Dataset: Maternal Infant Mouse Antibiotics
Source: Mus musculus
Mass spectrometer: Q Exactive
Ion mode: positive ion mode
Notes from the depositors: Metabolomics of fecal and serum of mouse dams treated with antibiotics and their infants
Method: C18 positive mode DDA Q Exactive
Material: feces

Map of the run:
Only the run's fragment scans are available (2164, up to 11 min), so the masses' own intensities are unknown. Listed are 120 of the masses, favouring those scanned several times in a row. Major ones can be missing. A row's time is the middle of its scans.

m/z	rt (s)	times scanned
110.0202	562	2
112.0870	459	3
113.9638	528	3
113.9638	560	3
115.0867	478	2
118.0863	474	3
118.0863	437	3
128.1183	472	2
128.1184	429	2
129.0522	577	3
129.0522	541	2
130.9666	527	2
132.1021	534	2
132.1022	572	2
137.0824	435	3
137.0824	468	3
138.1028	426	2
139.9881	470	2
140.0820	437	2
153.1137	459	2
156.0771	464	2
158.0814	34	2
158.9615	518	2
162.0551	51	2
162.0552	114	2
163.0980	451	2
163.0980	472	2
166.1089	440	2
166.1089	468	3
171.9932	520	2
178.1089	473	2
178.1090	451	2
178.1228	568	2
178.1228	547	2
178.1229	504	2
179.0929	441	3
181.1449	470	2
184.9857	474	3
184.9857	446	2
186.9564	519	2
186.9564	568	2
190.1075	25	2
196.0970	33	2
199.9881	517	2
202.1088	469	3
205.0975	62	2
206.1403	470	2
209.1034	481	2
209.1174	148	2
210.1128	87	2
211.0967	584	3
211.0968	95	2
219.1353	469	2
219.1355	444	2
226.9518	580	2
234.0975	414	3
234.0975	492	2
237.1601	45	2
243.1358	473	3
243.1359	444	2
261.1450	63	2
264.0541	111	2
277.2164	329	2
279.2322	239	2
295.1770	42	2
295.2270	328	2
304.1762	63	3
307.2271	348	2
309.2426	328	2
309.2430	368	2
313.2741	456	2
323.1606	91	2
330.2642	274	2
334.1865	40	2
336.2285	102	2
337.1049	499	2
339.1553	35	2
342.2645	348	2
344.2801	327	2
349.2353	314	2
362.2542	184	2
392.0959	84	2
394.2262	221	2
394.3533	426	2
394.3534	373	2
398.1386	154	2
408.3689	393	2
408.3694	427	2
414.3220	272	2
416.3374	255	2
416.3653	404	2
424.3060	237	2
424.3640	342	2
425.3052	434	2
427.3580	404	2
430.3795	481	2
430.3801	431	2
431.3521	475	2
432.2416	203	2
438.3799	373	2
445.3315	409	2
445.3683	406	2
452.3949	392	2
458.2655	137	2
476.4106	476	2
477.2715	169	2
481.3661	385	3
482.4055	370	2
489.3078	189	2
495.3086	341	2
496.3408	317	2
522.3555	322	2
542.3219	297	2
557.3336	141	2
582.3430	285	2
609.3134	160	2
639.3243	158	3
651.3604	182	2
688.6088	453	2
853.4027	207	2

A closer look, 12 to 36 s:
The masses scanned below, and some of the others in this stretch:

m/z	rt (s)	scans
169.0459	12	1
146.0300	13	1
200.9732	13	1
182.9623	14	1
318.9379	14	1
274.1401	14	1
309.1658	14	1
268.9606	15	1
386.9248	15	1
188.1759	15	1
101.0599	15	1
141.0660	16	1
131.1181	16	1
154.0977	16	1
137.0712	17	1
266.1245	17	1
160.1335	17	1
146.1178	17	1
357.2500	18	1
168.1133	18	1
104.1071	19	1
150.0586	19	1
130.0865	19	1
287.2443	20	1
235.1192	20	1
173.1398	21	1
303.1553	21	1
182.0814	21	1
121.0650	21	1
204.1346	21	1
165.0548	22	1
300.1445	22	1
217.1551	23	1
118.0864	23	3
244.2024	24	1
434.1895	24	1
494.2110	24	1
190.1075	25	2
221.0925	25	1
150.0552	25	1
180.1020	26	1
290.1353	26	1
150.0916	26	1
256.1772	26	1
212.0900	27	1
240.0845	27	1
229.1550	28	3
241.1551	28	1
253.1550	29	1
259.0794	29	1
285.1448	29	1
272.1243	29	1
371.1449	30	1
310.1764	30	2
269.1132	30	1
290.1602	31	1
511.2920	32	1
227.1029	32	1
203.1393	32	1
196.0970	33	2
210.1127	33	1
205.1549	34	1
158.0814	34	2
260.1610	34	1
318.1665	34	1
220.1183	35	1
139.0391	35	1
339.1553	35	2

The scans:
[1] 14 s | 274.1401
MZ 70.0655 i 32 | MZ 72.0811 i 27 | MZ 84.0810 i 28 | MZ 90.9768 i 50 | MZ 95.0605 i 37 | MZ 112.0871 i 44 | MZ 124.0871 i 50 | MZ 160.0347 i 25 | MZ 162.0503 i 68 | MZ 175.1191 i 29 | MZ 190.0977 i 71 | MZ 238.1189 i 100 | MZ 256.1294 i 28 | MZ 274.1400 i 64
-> Likely formula C11H19N3O5 ([M+H]+, ion C11H20N3O5+). (p = 0.93).
Assigned peaks:
  m/z 70.0655 C4H8N+
  m/z 72.0811 C4H10N+
  m/z 84.0810 C5H10N+
  m/z 95.0605 C5H7N2+
  m/z 112.0871 C5H10N3+
  m/z 124.0871 C6H10N3+
  m/z 160.0347 C4H6N3O4+
  m/z 162.0503 C4H8N3O4+
  m/z 190.0977 C10H12N3O+
  m/z 238.1189 C11H16N3O3+ (2 H2O lost)
  m/z 256.1294 C11H18N3O4+ (H2O lost)
  m/z 274.1400 C11H20N3O5+ precursor

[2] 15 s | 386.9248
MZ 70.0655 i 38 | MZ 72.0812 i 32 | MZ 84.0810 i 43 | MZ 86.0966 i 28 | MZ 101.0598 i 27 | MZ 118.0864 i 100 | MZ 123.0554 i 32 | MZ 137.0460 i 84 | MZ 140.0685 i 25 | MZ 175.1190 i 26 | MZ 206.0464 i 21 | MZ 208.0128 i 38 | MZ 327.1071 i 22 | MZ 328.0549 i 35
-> Fragments with one fitting formula: 137.0460 C5H5N4O+, 123.0554 C6H7N2O+, 118.0864 C5H12NO2+, 101.0598 C5H9O2+, 86.0966 C5H12N+, 84.0810 C5H10N+, 72.0812 C4H10N+, 70.0655 C4H8N+. Possible markers: 86.0966 (leucine or isoleucine immonium), 84.0810 (lysine or pipecolate immonium), 70.0655 (proline immonium).

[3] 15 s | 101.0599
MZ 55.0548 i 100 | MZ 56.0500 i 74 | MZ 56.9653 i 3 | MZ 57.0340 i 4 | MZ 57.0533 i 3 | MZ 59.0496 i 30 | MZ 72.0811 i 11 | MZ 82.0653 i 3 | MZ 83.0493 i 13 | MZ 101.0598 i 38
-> Likely formula C5H8O2 ([M+H]+, ion C5H9O2+). (p = 0.98).
Assigned peaks:
  m/z 55.0548 C4H7+ (CH2O2 lost)
  m/z 59.0496 C3H7O+ (C2H2O lost)
  m/z 83.0493 C5H7O+ (H2O lost)
  m/z 101.0598 C5H9O2+ precursor
Structure candidates for C5H8O2 [M+H]+, most likely first:
  25% 5-valerolactone, O=C1CCCCO1
  5% 4-pentenoic acid, C=CCCC(=O)O
  5% Gamma-Valerolactone, CC1CCC(=O)O1
  3% Glutaraldehyde, O=CCCCC=O
  62% none of these

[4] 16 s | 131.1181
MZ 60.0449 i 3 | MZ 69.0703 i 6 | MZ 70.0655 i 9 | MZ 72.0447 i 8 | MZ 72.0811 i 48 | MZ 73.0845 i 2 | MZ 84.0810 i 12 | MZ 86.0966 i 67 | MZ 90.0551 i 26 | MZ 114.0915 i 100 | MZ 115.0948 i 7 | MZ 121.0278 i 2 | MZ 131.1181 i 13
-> N-acetylputrescine, C6H14N2O, [M+H]+, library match (level 2). SMILES C(CCN)CNC(C)=O. (Organic acids and derivatives / Carboximidic acids and derivatives).
Assigned peaks:
  m/z 60.0449 C2H6NO+ (C4H9N lost)
  m/z 72.0447 C3H6NO+ (C3H9N lost)
  m/z 72.0811 C4H10N+ (*CCCCN)
  m/z 84.0810 C5H10N+ (CH5NO lost)
  m/z 86.0966 C5H12N+ (CH3NO lost)
  m/z 114.0915 C6H12NO+ (NH3 lost)
  m/z 131.1181 C6H15N2O+ precursor

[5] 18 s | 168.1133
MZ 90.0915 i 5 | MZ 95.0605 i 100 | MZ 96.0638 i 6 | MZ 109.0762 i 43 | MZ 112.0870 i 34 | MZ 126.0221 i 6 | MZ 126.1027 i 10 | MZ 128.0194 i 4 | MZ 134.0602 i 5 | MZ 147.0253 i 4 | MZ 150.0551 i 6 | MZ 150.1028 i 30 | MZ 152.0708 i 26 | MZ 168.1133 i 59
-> C8H13N3O, [M+H]+, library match (level 2). SMILES CCC(=O)NCCc1c[nH]cn1.
Assigned peaks:
  m/z 95.0605 C5H7N2+ (*CCc1c[nH]cn1)
  m/z 109.0762 C6H9N2+ (C2H5NO lost)
  m/z 112.0870 C5H10N3+ (*NCCc1c[nH]cn1)
  m/z 126.1027 C6H12N3+ (C2H2O lost)
  m/z 150.1028 C8H12N3+ (H2O lost)
  m/z 168.1133 C8H14N3O+ precursor

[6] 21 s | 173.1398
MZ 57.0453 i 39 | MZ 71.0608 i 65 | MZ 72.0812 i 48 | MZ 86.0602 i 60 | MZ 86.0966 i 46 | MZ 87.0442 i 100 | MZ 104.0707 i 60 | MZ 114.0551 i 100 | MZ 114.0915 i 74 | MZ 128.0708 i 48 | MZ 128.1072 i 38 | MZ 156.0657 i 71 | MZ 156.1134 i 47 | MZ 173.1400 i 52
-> Best ion formula, uncertain: C7H17N4O+. This ion alone may not settle the call.

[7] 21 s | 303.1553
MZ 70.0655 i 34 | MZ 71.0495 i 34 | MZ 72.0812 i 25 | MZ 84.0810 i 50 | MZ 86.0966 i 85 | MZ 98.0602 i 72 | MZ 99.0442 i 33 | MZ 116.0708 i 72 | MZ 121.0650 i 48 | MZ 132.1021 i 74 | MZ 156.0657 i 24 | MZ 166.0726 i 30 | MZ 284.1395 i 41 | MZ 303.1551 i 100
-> Best ion formula, uncertain: C13H23N2O6+. (p = 0.69).
Assigned peaks:
  m/z 70.0655 C4H8N+
  m/z 71.0495 C4H7O+
  m/z 72.0812 C4H10N+
  m/z 84.0810 C5H10N+
  m/z 86.0966 C5H12N+
  m/z 98.0602 C5H8NO+
  m/z 99.0442 C5H7O2+
  m/z 116.0708 C5H10NO2+
  m/z 121.0650 C8H9O+
  m/z 132.1021 C6H14NO2+
  m/z 156.0657 C7H10NO3+
  m/z 303.1551 C13H23N2O6+ precursor

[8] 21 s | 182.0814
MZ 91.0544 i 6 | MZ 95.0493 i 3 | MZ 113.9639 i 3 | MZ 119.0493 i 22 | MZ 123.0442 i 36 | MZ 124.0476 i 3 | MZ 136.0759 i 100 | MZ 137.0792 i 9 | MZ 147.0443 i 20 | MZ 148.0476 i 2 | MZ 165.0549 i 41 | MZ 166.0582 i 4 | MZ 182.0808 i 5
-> Level 2: Tyrosine | C9H11NO3 | [M+H]+ | NC(Cc1ccc(O)cc1)C(=O)O Regioisomers cannot be ruled out by MS2. Class: Organic acids and derivatives / Carboxylic acids and derivatives.
Assigned peaks:
  m/z 91.0544 C7H7+ (C2H5NO3 lost)
  m/z 95.0493 C6H7O+ (C3H5NO2 lost)
  m/z 119.0493 C8H7O+ (CH5NO2 lost)
  m/z 123.0442 C7H7O2+ (C2H5NO lost)
  m/z 136.0759 C8H10NO+ (CH2O2 lost)
  m/z 147.0443 C9H7O2+ (H2O + NH3 lost)
  m/z 165.0549 C9H9O3+ (NH3 lost)
  m/z 182.0808 C9H12NO3+ precursor

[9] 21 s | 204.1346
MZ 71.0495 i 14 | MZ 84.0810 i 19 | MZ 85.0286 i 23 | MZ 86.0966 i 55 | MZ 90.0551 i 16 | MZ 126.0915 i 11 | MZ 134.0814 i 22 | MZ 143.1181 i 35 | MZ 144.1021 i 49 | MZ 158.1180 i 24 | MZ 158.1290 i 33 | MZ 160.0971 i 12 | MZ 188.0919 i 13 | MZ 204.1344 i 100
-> Best ion formula, uncertain: C8H18N3O3+. (p = 0.82).
Assigned peaks:
  m/z 71.0495 C4H7O+
  m/z 84.0810 C5H10N+
  m/z 85.0286 C4H5O2+
  m/z 86.0966 C5H12N+
  m/z 90.0551 C3H8NO2+
  m/z 126.0915 C7H12NO+ (CH6N2O2 lost)
  m/z 134.0814 C5H12NO3+ (C3H6N2 lost)
  m/z 143.1181 C7H15N2O+ (CH3NO2 lost)
  m/z 144.1021 C7H14NO2+ (CH4N2O lost)
  m/z 158.1290 C7H16N3O+ (CH2O2 lost)
  m/z 160.0971 C7H14NO3+ (CH4N2 lost)
  m/z 204.1344 C8H18N3O3+ precursor

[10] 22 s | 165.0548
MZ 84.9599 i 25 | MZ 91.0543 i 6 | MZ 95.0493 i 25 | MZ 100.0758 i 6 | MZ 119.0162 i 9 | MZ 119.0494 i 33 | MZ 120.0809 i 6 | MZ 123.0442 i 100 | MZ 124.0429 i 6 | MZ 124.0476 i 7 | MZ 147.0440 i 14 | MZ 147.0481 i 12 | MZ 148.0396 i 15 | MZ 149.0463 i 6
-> Comes out with scan 8, and the two masses fit one molecule, C9H11NO3, as [M+H]+ there and [M+H-NH3]+ here. That would make the ion C9H9O3+.
Assigned peaks:
  m/z 91.0543 C7H7+ (C2H2O3 lost)
  m/z 95.0493 C6H7O+ (C3H2O2 lost)
  m/z 119.0494 C8H7O+ (CH2O2 lost)
  m/z 123.0442 C7H7O2+ (C2H2O lost)
  m/z 147.0440 C9H7O2+ (H2O lost)

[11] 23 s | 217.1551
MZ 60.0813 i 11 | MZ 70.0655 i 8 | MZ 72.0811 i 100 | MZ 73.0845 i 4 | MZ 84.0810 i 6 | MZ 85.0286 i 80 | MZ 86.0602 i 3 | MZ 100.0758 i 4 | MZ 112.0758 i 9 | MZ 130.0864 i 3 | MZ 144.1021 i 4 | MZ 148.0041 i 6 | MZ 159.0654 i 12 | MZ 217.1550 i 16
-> Likely formula C10H20N2O3 ([M+H]+, ion C10H21N2O3+). (p = 0.91). Class: Carboxylic acids and derivatives.
Assigned peaks:
  m/z 60.0813 C3H10N+
  m/z 70.0655 C4H8N+
  m/z 72.0811 C4H10N+
  m/z 84.0810 C5H10N+
  m/z 85.0286 C4H5O2+
  m/z 112.0758 C6H10NO+
  m/z 217.1550 C10H21N2O3+ precursor
Structure candidates for C10H20N2O3 [M+H]+, most likely first:
  21% Valylvaline, CC(C)C(N)C(=O)NC(C(=O)O)C(C)C
  3% 2-(2-aminopentanoylamino)-3-methylbutanoic acid, CCCC(N)C(=O)NC(C(=O)O)C(C)C
  76% none of these

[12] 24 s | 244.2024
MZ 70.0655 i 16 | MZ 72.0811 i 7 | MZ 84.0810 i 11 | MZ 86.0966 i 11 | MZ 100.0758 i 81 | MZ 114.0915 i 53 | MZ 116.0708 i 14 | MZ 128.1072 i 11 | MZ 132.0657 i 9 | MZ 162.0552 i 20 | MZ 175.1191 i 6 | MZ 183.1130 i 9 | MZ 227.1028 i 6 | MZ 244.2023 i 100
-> The ion is C12H26N3O2+. (p = 1.00). Class: Carboxylic acids and derivatives.
Assigned peaks:
  m/z 70.0655 C4H8N+
  m/z 72.0811 C4H10N+
  m/z 84.0810 C5H10N+
  m/z 86.0966 C5H12N+
  m/z 100.0758 C5H10NO+
  m/z 114.0915 C6H12NO+
  m/z 116.0708 C5H10NO2+
  m/z 128.1072 C7H14NO+
  m/z 244.2023 C12H26N3O2+ precursor

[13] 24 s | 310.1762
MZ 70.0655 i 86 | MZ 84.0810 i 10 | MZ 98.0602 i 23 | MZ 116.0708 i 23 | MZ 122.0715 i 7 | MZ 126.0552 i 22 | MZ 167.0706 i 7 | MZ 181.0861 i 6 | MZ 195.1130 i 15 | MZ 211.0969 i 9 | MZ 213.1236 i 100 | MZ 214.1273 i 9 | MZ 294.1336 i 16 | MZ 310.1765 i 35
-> [M+H]+ of C15H23N3O4; probably Pro-Pro-Pro, O=C(O)C1CCCN1C(=O)C1CCCN1C(=O)C1CCCN1 or a near isomer. (p = 0.76). Class: Polypeptides.
Assigned peaks:
  m/z 70.0655 C4H8N+
  m/z 84.0810 C5H10N+
  m/z 98.0602 C5H8NO+
  m/z 116.0708 C5H10NO2+
  m/z 122.0715 C6H8N3+
  m/z 126.0552 C6H8NO2+
  m/z 167.0706 C9H11O3+
  m/z 181.0861 C10H13O3+
  m/z 195.1130 C10H15N2O2+
  m/z 211.0969 C11H15O4+ (C4H9N3 lost)
  m/z 213.1236 C10H17N2O3+ (C5H7NO lost)
  m/z 310.1765 C15H24N3O4+ precursor

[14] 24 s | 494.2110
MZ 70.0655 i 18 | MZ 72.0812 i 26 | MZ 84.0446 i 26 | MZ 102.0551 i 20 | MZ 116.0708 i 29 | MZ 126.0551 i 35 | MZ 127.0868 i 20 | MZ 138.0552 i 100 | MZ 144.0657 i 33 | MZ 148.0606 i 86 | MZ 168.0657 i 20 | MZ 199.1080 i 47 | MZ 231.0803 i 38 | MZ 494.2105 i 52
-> Fragments with one fitting formula: 168.0657 C8H10NO3+, 148.0606 C5H10NO4+, 144.0657 C6H10NO3+, 138.0552 C7H8NO2+, 127.0868 C6H11N2O+, 126.0551 C6H8NO2+, 116.0708 C5H10NO2+, 102.0551 C4H8NO2+, 84.0446 C4H6NO+, 72.0812 C4H10N+, 70.0655 C4H8N+. Possible markers: 84.0446 (glutamate or glutamine fragment), 70.0655 (proline immonium). Tentative formulas, best first: C27H32N3O4S+, score 0.22.

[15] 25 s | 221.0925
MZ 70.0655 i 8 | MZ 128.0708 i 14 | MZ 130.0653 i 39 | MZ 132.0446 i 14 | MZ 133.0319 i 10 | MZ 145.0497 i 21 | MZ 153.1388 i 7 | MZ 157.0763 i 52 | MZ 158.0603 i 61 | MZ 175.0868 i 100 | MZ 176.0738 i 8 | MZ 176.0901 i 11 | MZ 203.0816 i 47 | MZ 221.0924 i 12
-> Likely formula C11H12N2O3 ([M+H]+, ion C11H13N2O3+). (p = 0.97).
Assigned peaks:
  m/z 70.0655 C4H8N+
  m/z 128.0708 C6H10NO2+ (C5H3NO lost)
  m/z 130.0653 C9H8N+ (C2H5NO3 lost)
  m/z 132.0446 C8H6NO+ (C3H7NO2 lost)
  m/z 157.0763 C10H9N2+ (CH2O2 + H2O lost)
  m/z 158.0603 C10H8NO+ (CH5NO2 lost)
  m/z 175.0868 C10H11N2O+ (CH2O2 lost)
  m/z 203.0816 C11H11N2O2+ (H2O lost)
  m/z 221.0924 C11H13N2O3+ precursor
Structure candidates for C11H12N2O3 [M+H]+, most likely first:
  33% Oxindolylalanine, NC(CC1C(=O)Nc2ccccc21)C(=O)O
  12% O=C(O)C1CC2(O)c3ccccc3NC2N1
  5% O=CC1CC2(O)c3ccccc3NC2(O)N1
  50% none of these

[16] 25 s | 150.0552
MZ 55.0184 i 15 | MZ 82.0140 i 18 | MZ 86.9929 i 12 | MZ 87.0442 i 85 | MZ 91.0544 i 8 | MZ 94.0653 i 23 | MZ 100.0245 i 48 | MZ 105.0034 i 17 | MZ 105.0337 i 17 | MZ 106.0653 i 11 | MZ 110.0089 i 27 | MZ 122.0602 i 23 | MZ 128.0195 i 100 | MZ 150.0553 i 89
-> Best ion formula, uncertain: C8H8NO2+.

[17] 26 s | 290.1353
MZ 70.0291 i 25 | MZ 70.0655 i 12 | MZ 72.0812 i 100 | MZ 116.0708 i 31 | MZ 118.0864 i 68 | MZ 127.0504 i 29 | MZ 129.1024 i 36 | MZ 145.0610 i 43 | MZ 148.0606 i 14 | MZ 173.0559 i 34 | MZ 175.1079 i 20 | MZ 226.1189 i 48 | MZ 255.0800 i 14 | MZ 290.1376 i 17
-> Likely formula C11H19N3O6 ([M+H]+, ion C11H20N3O6+). (p = 0.98).
Assigned peaks:
  m/z 70.0291 C3H4NO+
  m/z 70.0655 C4H8N+
  m/z 72.0812 C4H10N+
  m/z 116.0708 C5H10NO2+
  m/z 118.0864 C5H12NO2+
  m/z 127.0504 C5H7N2O2+
  m/z 129.1024 C6H13N2O+
  m/z 145.0610 C5H9N2O3+
  m/z 148.0606 C5H10NO4+
  m/z 173.0559 C6H9N2O4+
  m/z 175.1079 C7H15N2O3+
  m/z 226.1189 C10H16N3O3+ (CH2O2 + H2O lost)
  m/z 290.1376 C11H20N3O6+ precursor
Structure candidates for C11H19N3O6 [M+H]+, most likely first:
  14% Asp-Gly-Val, CC(C)C(NC(=O)CNC(=O)C(N)CC(=O)O)C(=O)O
  4% CC(C)C(NC(=O)CNC(=O)CC(N)C(=O)O)C(=O)O (in silico)
  82% none of these

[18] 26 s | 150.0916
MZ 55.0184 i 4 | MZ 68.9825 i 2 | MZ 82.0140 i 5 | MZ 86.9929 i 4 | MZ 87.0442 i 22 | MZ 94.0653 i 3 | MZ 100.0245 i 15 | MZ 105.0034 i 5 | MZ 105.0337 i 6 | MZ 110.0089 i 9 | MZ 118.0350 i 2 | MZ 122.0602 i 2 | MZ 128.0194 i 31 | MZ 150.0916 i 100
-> Best ion formula, uncertain: C9H12NO+.

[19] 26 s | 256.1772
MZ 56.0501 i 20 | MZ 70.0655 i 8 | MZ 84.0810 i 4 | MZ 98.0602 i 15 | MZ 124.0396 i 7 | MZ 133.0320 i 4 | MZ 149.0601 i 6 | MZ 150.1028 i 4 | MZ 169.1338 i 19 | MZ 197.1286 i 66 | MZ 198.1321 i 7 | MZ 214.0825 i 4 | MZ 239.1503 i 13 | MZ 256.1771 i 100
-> Likely formula C11H21N5O2 ([M+H]+, ion C11H22N5O2+). (p = 0.76). Class: Carboxylic acids and derivatives.
Assigned peaks:
  m/z 56.0501 C3H6N+
  m/z 70.0655 C4H8N+
  m/z 84.0810 C5H10N+
  m/z 98.0602 C5H8NO+
  m/z 124.0396 C6H6NO2+
  m/z 150.1028 C8H12N3+
  m/z 169.1338 C9H17N2O+ (C2H5N3O lost)
  m/z 197.1286 C10H17N2O2+ (CH5N3 lost)
  m/z 239.1503 C11H19N4O2+ (NH3 lost)
  m/z 256.1771 C11H22N5O2+ precursor
Structure candidates for C11H21N5O2 [M+H]+, most likely first:
  12% CC(C)C1NC(=O)C(CCCNC(=N)N)NC1=O (in silico)
  88% none of these

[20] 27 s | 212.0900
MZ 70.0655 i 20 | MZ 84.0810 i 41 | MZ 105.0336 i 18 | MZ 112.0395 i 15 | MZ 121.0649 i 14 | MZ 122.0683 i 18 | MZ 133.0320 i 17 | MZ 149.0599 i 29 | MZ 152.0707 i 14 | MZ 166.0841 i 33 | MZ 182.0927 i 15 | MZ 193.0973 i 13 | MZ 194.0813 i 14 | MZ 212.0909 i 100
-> Likely formula C8H15NO4 ([M+Na]+, ion C8H15NNaO4+). This ion alone may not settle the call. (p = 0.88).
Assigned peaks:
  m/z 70.0655 C4H8N+
  m/z 84.0810 C5H10N+
  m/z 105.0336 C7H5O+
  m/z 112.0395 C5H6NO2+
  m/z 121.0649 C8H9O+
  m/z 152.0707 C8H10NO2+
  m/z 166.0841 C7H13NNaO2+ (CH2O2 lost)
  m/z 212.0909 C8H15NNaO4+ precursor

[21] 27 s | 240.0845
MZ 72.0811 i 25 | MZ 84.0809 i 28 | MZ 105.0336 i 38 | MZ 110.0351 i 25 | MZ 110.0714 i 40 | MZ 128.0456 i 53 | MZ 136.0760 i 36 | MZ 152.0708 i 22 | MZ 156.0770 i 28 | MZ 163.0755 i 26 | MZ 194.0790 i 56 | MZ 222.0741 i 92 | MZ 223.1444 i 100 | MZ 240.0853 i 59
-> Likely formula C9H15NO5 ([M+Na]+, ion C9H15NNaO5+). (p = 0.77).
Assigned peaks:
  m/z 72.0811 C4H10N+
  m/z 84.0809 C5H10N+
  m/z 105.0336 C7H5O+
  m/z 136.0760 C8H10NO+
  m/z 152.0708 C8H10NO2+
  m/z 194.0790 C8H13NNaO3+ (CH2O2 lost)
  m/z 222.0741 C9H13NNaO4+ (H2O lost)
  m/z 240.0853 C9H15NNaO5+ precursor

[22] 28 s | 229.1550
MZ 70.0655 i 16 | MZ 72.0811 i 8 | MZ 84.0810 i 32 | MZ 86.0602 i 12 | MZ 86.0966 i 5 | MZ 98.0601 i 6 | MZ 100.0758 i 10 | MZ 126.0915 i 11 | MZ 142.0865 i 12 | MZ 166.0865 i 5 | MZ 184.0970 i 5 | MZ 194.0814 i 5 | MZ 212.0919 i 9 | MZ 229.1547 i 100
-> Likely formula C11H20N2O3 ([M+H]+, ion C11H21N2O3+). (p = 0.79).
Assigned peaks:
  m/z 70.0655 C4H8N+
  m/z 72.0811 C4H10N+
  m/z 84.0810 C5H10N+
  m/z 86.0602 C4H8NO+
  m/z 86.0966 C5H12N+
  m/z 98.0601 C5H8NO+
  m/z 100.0758 C5H10NO+
  m/z 126.0915 C7H12NO+
  m/z 142.0865 C7H12NO2+ (C4H9NO lost)
  m/z 166.0865 C9H12NO2+
  m/z 184.0970 C9H14NO3+ (C2H7N lost)
  m/z 229.1547 C11H21N2O3+ precursor

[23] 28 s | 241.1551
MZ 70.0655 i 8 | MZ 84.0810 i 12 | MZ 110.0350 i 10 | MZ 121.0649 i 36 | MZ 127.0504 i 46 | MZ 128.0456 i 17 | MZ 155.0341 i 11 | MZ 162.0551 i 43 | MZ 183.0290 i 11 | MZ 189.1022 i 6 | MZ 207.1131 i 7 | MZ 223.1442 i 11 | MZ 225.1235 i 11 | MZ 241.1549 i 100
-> Best ion formula, uncertain: C12H21N2O3+. (p = 0.53).
Assigned peaks:
  m/z 70.0655 C4H8N+
  m/z 84.0810 C5H10N+
  m/z 121.0649 C8H9O+
  m/z 127.0504 C5H7N2O2+
  m/z 189.1022 C11H13N2O+
  m/z 207.1131 C11H15N2O2+
  m/z 223.1442 C12H19N2O2+ (H2O lost)
  m/z 225.1235 C11H17N2O3+ (CH4 lost)
  m/z 241.1549 C12H21N2O3+ precursor

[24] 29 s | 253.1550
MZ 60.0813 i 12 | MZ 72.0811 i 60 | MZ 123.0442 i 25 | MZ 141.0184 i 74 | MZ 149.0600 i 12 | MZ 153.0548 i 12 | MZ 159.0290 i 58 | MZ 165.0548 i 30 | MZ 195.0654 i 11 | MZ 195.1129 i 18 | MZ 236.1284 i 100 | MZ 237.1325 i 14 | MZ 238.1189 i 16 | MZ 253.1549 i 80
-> [M+H]+ of C13H20N2O3; best candidate, uncertain: N-(4-aminobutyl)-3-(3,4-dihydroxyphenyl)propanimidic acid, NCCCCNC(=O)CCc1ccc(O)c(O)c1. (p = 0.70). Class: Phenols.
Assigned peaks:
  m/z 60.0813 C3H10N+
  m/z 72.0811 C4H10N+
  m/z 123.0442 C7H7O2+
  m/z 149.0600 C9H9O2+
  m/z 153.0548 C8H9O3+
  m/z 165.0548 C9H9O3+ (C4H12N2 lost)
  m/z 195.1129 C10H15N2O2+ (C3H6O lost)
  m/z 236.1284 C13H18NO3+ (NH3 lost)
  m/z 253.1549 C13H21N2O3+ precursor
Structure candidates for C13H20N2O3 [M+H]+, most likely first:
  70% N-(4-aminobutyl)-3-(3,4-dihydroxyphenyl)propanimidic acid, NCCCCNC(=O)CCc1ccc(O)c(O)c1
  30% none of these

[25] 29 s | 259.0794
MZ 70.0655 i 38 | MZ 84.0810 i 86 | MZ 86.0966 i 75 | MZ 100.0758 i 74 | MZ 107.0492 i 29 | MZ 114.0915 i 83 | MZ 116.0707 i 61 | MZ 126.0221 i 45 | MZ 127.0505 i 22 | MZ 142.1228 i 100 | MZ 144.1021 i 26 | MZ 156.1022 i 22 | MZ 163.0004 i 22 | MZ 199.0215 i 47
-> Fragments with one fitting formula: 127.0505 C5H7N2O2+, 116.0707 C5H10NO2+, 107.0492 C7H7O+, 100.0758 C5H10NO+, 84.0810 C5H10N+, 70.0655 C4H8N+. Possible markers: 84.0810 (lysine or pipecolate immonium), 70.0655 (proline immonium).

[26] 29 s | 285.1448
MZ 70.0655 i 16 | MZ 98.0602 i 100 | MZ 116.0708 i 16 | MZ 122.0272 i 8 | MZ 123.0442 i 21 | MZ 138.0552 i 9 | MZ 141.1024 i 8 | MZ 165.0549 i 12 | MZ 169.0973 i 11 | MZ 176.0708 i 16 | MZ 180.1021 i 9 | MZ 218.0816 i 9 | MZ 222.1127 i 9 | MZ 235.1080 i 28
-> Best ion formula, uncertain: C13H21N2O5+. (p = 0.59).
Assigned peaks:
  m/z 70.0655 C4H8N+
  m/z 98.0602 C5H8NO+
  m/z 116.0708 C5H10NO2+
  m/z 123.0442 C7H7O2+
  m/z 138.0552 C7H8NO2+
  m/z 141.1024 C7H13N2O+
  m/z 165.0549 C9H9O3+
  m/z 169.0973 C8H13N2O2+
  m/z 176.0708 C10H10NO2+
  m/z 180.1021 C10H14NO2+
  m/z 218.0816 C12H12NO3+
  m/z 222.1127 C12H16NO3+ (CH5NO2 lost)
  m/z 235.1080 C12H15N2O3+

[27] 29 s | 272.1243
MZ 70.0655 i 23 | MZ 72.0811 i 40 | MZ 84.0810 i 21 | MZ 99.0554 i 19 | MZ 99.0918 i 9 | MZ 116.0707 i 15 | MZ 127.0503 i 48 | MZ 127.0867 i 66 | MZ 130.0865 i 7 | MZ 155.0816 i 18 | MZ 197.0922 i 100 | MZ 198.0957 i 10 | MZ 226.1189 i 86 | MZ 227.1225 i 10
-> Appears at about the same time as scan 17, and together they fit one molecule, C11H19N3O6, as [M+H]+ there and [M+H-H2O]+ here. That would make the ion C11H18N3O5+.
Assigned peaks:
  m/z 70.0655 C4H8N+
  m/z 72.0811 C4H10N+
  m/z 84.0810 C5H10N+
  m/z 99.0554 C4H7N2O+
  m/z 99.0918 C5H11N2+
  m/z 116.0707 C5H10NO2+
  m/z 127.0503 C5H7N2O2+
  m/z 127.0867 C6H11N2O+
  m/z 130.0865 C6H12NO2+
  m/z 155.0816 C7H11N2O2+
  m/z 197.0922 C9H13N2O3+ (C2H5NO2 lost)
  m/z 226.1189 C10H16N3O3+ (CH2O2 lost)
Structure candidates for C11H17N3O5 [M+H]+, most likely first:
  17% CC(C)C1N=C(O)C(CC(=O)NCC(=O)O)N=C1O (in silico)
  83% none of these

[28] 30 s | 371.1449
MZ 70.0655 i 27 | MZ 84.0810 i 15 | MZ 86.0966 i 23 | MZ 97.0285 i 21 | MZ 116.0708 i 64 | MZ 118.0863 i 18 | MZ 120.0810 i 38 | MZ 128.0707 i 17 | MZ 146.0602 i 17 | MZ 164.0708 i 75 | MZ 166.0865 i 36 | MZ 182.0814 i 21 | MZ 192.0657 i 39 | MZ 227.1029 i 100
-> Best ion formula, uncertain: C16H23N2O8+. (p = 0.50).
Assigned peaks:
  m/z 70.0655 C4H8N+
  m/z 84.0810 C5H10N+
  m/z 86.0966 C5H12N+
  m/z 97.0285 C5H5O2+
  m/z 116.0708 C5H10NO2+
  m/z 118.0863 C5H12NO2+
  m/z 120.0810 C8H10N+
  m/z 128.0707 C6H10NO2+
  m/z 146.0602 C9H8NO+
  m/z 164.0708 C9H10NO2+
  m/z 166.0865 C9H12NO2+
  m/z 182.0814 C9H12NO3+
  m/z 192.0657 C10H10NO3+
  m/z 227.1029 C10H15N2O4+

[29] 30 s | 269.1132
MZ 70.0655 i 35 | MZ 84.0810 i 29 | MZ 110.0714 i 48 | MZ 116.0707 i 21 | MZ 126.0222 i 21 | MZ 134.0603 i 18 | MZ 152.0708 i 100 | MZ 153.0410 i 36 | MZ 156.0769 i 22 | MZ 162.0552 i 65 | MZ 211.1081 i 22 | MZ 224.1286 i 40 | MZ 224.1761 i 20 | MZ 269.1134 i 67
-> Likely formula C12H16N2O5 ([M+H]+, ion C12H17N2O5+). (p = 0.74).
Assigned peaks:
  m/z 70.0655 C4H8N+
  m/z 84.0810 C5H10N+
  m/z 116.0707 C5H10NO2+
  m/z 134.0603 C8H8NO+
  m/z 152.0708 C8H10NO2+
  m/z 162.0552 C9H8NO2+
  m/z 211.1081 C10H15N2O3+ (C2H2O2 lost)
  m/z 269.1134 C12H17N2O5+ precursor

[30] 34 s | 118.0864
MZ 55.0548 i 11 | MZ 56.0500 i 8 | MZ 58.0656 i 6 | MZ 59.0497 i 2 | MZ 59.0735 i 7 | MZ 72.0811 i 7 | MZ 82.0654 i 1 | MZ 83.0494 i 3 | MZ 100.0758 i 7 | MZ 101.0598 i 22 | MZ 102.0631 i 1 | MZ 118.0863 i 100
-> The ion is C5H12NO2+. (p = 1.00). Class: Fatty Acyls. Possibly formed in the source.
Assigned peaks:
  m/z 55.0548 C4H7+ (CH5NO2 lost)
  m/z 56.0500 C3H6N+ (C2H6O2 lost)
  m/z 58.0656 C3H8N+ (C2H4O2 lost)
  m/z 59.0497 C3H7O+ (C2H5NO lost)
  m/z 72.0811 C4H10N+ (CH2O2 lost)
  m/z 82.0654 C5H8N+ (2 H2O lost)
  m/z 83.0494 C5H7O+ (H2O + NH3 lost)
  m/z 100.0758 C5H10NO+ (H2O lost)
  m/z 101.0598 C5H9O2+ (NH3 lost)
  m/z 118.0863 C5H12NO2+ precursor

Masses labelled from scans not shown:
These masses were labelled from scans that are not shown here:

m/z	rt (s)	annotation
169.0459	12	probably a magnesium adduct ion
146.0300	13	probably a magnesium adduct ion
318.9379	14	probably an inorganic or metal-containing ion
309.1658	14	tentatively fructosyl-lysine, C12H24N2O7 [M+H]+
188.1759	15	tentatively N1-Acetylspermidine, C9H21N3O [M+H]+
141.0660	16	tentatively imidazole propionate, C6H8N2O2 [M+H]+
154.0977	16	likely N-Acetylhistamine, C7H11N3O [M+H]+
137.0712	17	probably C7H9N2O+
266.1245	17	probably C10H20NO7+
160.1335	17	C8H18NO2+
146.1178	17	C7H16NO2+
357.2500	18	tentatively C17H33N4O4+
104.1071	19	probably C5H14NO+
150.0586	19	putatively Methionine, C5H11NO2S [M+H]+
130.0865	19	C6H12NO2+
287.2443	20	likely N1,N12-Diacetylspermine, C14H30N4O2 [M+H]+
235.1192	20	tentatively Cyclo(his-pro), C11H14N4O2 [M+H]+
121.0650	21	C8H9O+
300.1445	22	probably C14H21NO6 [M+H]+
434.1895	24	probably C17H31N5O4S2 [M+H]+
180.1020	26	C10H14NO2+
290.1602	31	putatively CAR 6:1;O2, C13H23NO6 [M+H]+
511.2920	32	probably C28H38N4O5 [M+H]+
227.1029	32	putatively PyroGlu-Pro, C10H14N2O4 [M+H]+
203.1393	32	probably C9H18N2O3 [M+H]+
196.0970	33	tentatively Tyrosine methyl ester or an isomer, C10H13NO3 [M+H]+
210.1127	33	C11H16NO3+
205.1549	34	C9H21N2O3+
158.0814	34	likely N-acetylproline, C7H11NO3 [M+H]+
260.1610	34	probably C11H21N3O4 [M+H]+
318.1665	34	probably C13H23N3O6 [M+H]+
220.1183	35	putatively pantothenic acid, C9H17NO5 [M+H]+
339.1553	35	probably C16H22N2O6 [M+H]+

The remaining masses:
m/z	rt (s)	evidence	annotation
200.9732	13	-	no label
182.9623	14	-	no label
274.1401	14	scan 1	probably C11H19N3O5 [M+H]+
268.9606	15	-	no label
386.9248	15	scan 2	no label
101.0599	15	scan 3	probably C5H8O2 [M+H]+
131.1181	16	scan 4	putatively N-acetylputrescine, C6H14N2O [M+H]+
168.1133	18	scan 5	putatively CCC(=O)NCCc1c[nH]cn1, C8H13N3O [M+H]+
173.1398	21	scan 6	tentatively C7H17N4O+
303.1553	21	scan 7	tentatively C13H23N2O6+
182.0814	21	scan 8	putatively Tyrosine, C9H11NO3 [M+H]+
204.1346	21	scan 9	tentatively C8H18N3O3+
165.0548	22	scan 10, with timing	probably [M+H-NH3]+ of the molecule that gives 182.0814 (putatively Tyrosine)
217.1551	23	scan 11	probably C10H20N2O3 [M+H]+
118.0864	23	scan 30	C5H12NO2+
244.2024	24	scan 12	C12H26N3O2+
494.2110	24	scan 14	no label
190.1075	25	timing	probably [M+H]+ of the molecule that gives 212.0900 (C8H15NO4)
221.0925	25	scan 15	probably C11H12N2O3 [M+H]+
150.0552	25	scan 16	tentatively C8H8NO2+
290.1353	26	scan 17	probably C11H19N3O6 [M+H]+
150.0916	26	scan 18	tentatively C9H12NO+
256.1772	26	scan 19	probably C11H21N5O2 [M+H]+
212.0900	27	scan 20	probably C8H15NO4 [M+Na]+
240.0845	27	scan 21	probably C9H15NO5 [M+Na]+
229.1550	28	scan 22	probably C11H20N2O3 [M+H]+
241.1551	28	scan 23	tentatively C12H21N2O3+
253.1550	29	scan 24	tentatively N-(4-aminobutyl)-3-(3,4-dihydroxyphenyl)propanimidic acid, C13H20N2O3 [M+H]+
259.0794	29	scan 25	no label
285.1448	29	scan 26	tentatively C13H21N2O5+
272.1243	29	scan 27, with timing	probably [M+H-H2O]+ of the molecule that gives 290.1353 (C11H19N3O6)
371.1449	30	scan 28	tentatively C16H23N2O8+
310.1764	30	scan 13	likely Pro-Pro-Pro or an isomer, C15H23N3O4 [M+H]+
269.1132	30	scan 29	probably C12H16N2O5 [M+H]+
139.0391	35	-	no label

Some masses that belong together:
- At 21 s, 2 masses probably come from one molecule, putatively Tyrosine (C9H11NO3): 182.0814 [M+H]+ and 165.0548 [M+H-NH3]+.
- At 26 s, 2 masses probably come from one molecule, C11H19N3O6: 290.1353 [M+H]+ and 272.1243 [M+H-H2O]+.
- At 27 s, 2 masses probably come from one molecule, C8H15NO4: 212.0900 [M+Na]+ and 190.1075 [M+H]+.